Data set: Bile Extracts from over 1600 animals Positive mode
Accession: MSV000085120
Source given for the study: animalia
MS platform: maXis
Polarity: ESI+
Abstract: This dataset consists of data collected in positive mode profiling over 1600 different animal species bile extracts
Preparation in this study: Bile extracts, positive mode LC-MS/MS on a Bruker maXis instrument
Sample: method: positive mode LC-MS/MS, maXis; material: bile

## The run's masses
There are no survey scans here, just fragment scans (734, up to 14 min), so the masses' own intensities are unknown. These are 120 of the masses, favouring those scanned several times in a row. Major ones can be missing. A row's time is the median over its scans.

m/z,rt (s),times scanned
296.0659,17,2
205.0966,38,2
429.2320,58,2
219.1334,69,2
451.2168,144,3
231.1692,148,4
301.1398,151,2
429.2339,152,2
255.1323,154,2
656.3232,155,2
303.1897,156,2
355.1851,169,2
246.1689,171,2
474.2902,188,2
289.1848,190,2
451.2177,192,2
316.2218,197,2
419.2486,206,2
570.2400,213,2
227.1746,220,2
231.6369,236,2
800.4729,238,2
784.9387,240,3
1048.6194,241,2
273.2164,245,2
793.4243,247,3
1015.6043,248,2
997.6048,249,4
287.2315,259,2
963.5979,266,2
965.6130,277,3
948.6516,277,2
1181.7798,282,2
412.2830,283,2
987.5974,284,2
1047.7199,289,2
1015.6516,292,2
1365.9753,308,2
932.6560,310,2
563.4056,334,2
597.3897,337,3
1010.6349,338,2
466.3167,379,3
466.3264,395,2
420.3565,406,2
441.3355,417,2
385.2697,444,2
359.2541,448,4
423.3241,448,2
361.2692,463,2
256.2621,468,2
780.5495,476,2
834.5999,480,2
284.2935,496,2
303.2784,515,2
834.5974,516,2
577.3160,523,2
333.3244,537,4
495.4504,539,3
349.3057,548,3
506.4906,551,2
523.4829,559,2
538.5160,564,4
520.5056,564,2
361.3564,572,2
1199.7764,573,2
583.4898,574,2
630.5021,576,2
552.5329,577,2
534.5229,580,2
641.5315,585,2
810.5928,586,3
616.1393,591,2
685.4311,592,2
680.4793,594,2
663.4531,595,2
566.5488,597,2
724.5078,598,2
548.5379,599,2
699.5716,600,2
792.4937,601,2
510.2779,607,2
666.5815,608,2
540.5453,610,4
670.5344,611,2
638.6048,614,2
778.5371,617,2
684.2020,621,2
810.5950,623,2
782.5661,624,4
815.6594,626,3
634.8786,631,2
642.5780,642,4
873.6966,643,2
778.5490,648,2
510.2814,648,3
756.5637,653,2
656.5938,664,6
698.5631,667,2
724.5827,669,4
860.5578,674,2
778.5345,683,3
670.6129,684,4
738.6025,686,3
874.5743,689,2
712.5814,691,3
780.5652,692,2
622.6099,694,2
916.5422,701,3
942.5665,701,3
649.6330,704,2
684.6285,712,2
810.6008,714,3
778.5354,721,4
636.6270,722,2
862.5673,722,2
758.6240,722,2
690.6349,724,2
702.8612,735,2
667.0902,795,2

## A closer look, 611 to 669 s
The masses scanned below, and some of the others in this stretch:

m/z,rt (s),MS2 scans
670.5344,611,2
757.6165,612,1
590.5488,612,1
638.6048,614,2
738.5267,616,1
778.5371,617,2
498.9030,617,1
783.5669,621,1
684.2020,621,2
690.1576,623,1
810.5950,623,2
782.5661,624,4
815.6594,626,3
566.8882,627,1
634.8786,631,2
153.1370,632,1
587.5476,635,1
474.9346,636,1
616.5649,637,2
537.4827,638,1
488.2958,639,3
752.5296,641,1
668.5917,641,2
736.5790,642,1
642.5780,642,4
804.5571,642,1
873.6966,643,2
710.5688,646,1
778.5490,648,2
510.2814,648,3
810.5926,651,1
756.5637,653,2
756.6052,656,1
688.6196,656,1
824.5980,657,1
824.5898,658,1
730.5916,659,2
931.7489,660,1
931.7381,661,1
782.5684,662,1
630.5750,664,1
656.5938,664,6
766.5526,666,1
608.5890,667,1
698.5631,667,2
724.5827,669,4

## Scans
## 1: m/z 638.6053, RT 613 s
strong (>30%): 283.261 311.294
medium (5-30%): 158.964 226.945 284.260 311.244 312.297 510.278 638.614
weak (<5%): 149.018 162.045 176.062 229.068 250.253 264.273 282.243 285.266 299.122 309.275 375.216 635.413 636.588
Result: Best ion formula, uncertain: C40H80NO4+.
Peak assignments: 283.261 C18H35O2+; 284.260 C17H34NO2+; 311.294 C20H39O2+

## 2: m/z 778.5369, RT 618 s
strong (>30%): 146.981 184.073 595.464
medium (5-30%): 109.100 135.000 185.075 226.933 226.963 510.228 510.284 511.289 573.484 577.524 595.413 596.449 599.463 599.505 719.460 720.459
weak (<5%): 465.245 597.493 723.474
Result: C44H77NO8P+; most likely C44H76NO8P as [M+H]+. No structure assigned. Class: Glycerophospholipids.
Peak assignments: 109.100 C8H13+; 510.228 C25H37NO8P+; 573.484 C37H65O4+; 599.505 C39H67O4+ loss of C5H10NO4P; 719.460 C41H68O8P+ loss of C3H9N; 720.459 C40H67NO8P+ loss of C4H10

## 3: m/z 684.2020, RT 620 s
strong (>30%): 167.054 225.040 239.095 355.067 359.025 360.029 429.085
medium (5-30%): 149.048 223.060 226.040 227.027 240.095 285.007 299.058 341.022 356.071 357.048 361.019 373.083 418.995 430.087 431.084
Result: Likely siloxane background ion.

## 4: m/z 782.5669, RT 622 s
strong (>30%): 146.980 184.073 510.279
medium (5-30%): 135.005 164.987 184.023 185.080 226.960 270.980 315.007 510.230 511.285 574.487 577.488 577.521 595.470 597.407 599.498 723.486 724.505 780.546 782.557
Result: Likely the lipid PC 36:4 (C44H80NO8P, [M+H]+).
Peak assignments: 184.023 C7H6NO5+; 185.080 C9H13O4+; 511.285 C27H44O7P+; 577.521 C37H69O4+; 595.470 C32H68O7P+ loss of C12H13NO; 723.486 C41H72O8P+ loss of C3H9N; 782.557 precursor

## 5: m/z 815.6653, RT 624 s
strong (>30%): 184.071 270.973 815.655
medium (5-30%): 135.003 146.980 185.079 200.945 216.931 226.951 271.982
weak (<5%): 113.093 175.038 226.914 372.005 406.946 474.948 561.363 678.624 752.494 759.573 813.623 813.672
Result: Best ion formula, uncertain: C46H92N2O7P+. A better scan would help confirm this.

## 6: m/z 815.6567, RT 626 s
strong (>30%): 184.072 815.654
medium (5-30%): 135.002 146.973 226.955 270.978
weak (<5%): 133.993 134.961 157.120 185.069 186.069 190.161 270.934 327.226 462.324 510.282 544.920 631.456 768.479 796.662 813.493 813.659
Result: Tentatively the lipid PC O-38:3 (C46H88NO7P, [M+NH4]+). A better scan would help confirm this.
Peak assignments: 157.120 C9H17O2+; 184.072 C5H15NO4P+; 815.654 precursor

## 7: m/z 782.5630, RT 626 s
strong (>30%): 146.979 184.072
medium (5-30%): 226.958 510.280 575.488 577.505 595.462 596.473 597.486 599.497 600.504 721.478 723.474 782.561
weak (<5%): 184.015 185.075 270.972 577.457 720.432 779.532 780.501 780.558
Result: Likely the lipid PC 36:4 (C44H80NO8P, [M+H]+).
Peak assignments: 184.015 C7H7NO3P+; 184.072 C5H15NO4P+; 577.457 C32H66O6P+; 595.462 C32H68O7P+ loss of C12H13NO; 596.473 C35H67NO4P+ loss of C9H14O4; 600.504 C35H71NO4P+ loss of C9H10O4

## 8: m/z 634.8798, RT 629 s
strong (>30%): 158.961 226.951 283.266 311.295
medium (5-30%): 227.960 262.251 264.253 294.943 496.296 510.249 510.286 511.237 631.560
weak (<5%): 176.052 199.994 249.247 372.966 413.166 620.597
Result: Likely salt cluster ion.

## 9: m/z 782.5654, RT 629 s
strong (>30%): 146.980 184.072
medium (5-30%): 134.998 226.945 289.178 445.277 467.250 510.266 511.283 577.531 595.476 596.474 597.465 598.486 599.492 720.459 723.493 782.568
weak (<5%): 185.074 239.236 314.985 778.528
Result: Likely the lipid PC 36:4 (C44H80NO8P, [M+H]+).
Peak assignments: 184.072 C5H15NO4P+; 239.236 C16H31O+; 289.178 C18H25O3+; 511.283 C27H44O7P+; 596.474 C35H67NO4P+ loss of C9H14O4; 723.493 C41H72O8P+ loss of C3H9N; 782.568 precursor

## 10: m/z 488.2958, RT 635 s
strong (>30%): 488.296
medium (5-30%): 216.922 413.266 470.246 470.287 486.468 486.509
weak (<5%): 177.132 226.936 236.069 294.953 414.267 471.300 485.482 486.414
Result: Best ion formula, uncertain: C26H43NNaO6+.

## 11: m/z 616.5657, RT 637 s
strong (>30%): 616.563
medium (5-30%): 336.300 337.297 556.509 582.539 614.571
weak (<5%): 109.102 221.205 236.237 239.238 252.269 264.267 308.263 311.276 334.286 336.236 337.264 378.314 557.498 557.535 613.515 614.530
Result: Tentatively the lipid Cer 40:4;O2 (C40H73NO3, [M+H]+). A better scan would help confirm this.
Peak assignments: 109.102 C8H13+; 236.237 C16H30N+; 239.238 C16H31O+; 252.269 C17H34N+; 264.267 C18H34N+; 556.509 C37H66NO2+ loss of C3H8O; 616.563 precursor

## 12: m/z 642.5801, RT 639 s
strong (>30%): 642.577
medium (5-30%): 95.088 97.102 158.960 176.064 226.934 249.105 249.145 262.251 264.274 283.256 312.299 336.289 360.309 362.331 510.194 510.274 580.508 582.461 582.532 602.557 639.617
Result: Best ion formula, uncertain: C42H76NO3+. A better scan would help confirm this.

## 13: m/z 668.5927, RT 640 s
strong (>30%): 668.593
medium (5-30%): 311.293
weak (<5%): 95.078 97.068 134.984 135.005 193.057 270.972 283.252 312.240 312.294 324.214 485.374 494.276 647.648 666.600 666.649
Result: Best ion formula, uncertain: C44H78NO3+. A better scan would help confirm this.

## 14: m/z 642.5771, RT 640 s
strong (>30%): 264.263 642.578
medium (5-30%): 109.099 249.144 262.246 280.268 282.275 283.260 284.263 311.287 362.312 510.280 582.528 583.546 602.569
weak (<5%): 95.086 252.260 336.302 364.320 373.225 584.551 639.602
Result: Best ion formula, uncertain: C42H76NO3+. A better scan would help confirm this. Some main peaks are unassigned, so the spectrum may be mixed.

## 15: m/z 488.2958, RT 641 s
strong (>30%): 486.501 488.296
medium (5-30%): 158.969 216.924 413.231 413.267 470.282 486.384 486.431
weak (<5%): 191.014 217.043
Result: C26H43NNaO6+; most likely C26H43NO6 as [M+Na]+. No structure assigned.

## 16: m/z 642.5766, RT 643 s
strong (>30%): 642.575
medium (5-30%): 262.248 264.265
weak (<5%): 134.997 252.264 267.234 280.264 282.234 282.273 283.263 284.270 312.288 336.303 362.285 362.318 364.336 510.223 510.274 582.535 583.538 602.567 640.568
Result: Tentatively the lipid Cer 42:5;O2 (C42H75NO3, [M+H]+). A better scan would help confirm this.
Peak assignments: 264.265 C18H34N+; 280.264 C18H34NO+; 283.263 C18H35O2+; 312.288 C19H38NO2+; 583.538 C40H71O2+ loss of C2H5NO; 642.575 precursor

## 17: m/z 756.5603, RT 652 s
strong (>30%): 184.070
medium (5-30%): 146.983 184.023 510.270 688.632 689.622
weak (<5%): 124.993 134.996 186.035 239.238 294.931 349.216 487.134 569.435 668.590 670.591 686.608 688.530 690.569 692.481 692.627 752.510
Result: Best ion formula, uncertain: C42H79NO8P+. A better scan would help confirm this.
Peak assignments: 146.983 C4H4O4P+; 184.023 C7H6NO5+; 688.530 C38H75NO7P+ loss of C4H4O

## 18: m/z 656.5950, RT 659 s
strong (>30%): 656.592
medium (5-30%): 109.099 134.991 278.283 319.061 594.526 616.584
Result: Best ion formula, uncertain: C41H79NNaO3+. Another ion of the same compound would help confirm this.

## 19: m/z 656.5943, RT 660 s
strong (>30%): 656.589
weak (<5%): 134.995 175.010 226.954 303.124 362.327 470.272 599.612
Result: Best ion formula, uncertain: C41H79NNaO3+. Another ion of the same compound would help confirm this.

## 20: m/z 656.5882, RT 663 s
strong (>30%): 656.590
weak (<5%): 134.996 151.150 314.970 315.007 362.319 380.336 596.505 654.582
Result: Best ion formula, uncertain: C41H79NNaO3+. Another ion of the same compound would help confirm this.

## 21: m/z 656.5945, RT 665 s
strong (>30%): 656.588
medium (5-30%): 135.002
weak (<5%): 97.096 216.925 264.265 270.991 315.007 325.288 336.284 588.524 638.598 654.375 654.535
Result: Best ion formula, uncertain: C41H79NNaO3+. Another ion of the same compound would help confirm this.

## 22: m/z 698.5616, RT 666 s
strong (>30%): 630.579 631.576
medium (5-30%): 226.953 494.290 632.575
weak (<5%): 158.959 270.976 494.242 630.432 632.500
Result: Likely inorganic or metal-containing ion.

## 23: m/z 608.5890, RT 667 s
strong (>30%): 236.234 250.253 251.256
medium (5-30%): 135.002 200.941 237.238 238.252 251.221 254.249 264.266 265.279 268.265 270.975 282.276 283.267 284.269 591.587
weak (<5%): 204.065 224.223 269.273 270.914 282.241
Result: Tentatively the lipid Cer 39:1;O2 (C39H77NO3, [M+H]+). A better scan would help confirm this.
Peak assignments: 236.234 C16H30N+; 238.252 C16H32N+; 250.253 C17H32N+; 254.249 C16H32NO+; 264.266 C18H34N+; 268.265 C17H34NO+; 282.241 C17H32NO2+; 282.276 C18H36NO+

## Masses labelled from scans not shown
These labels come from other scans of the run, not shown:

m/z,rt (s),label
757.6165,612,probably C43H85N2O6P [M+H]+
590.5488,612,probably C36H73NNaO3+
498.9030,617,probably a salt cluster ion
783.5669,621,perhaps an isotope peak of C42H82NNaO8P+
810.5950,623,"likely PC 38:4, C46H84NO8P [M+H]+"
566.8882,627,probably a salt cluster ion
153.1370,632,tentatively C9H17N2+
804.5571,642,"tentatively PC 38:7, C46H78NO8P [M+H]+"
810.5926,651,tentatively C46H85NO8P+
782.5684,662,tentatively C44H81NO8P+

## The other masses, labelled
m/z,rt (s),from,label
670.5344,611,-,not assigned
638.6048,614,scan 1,tentatively C40H80NO4+
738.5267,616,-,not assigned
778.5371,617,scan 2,probably C44H76NO8P [M+H]+
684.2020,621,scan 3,probably a siloxane background ion
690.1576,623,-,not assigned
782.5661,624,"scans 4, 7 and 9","likely PC 36:4, C44H80NO8P [M+H]+"
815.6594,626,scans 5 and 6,"tentatively PC O-38:3, C46H88NO7P [M+NH4]+"
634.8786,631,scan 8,probably a salt cluster ion
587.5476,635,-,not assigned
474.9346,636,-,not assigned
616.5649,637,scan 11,"tentatively Cer 40:4;O2, C40H73NO3 [M+H]+"
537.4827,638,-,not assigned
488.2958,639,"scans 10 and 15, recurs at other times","probably C26H43NO6 [M+Na]+ (perhaps background, or a peak's tail)"
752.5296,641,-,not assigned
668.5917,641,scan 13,tentatively C44H78NO3+
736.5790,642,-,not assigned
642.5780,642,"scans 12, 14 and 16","tentatively Cer 42:5;O2, C42H75NO3 [M+H]+"
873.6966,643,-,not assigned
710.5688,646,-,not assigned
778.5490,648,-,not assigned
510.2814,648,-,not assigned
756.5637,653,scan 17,tentatively C42H79NO8P+
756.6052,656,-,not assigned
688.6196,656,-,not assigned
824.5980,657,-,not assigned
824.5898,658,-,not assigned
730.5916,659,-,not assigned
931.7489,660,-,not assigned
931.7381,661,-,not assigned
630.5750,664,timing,probably [M+Na]+ of the molecule that gives 608.5890 (tentatively Cer 39:1;O2)
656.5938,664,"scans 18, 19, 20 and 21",tentatively C41H79NNaO3+
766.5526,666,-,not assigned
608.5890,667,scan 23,"tentatively Cer 39:1;O2, C39H77NO3 [M+H]+"
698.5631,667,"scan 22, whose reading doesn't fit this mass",not assigned
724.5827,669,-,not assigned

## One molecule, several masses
- At 667 s, 2 masses probably come from one molecule, tentatively Cer 39:1;O2 (C39H77NO3): 608.5890 [M+H]+ and 630.5750 [M+Na]+.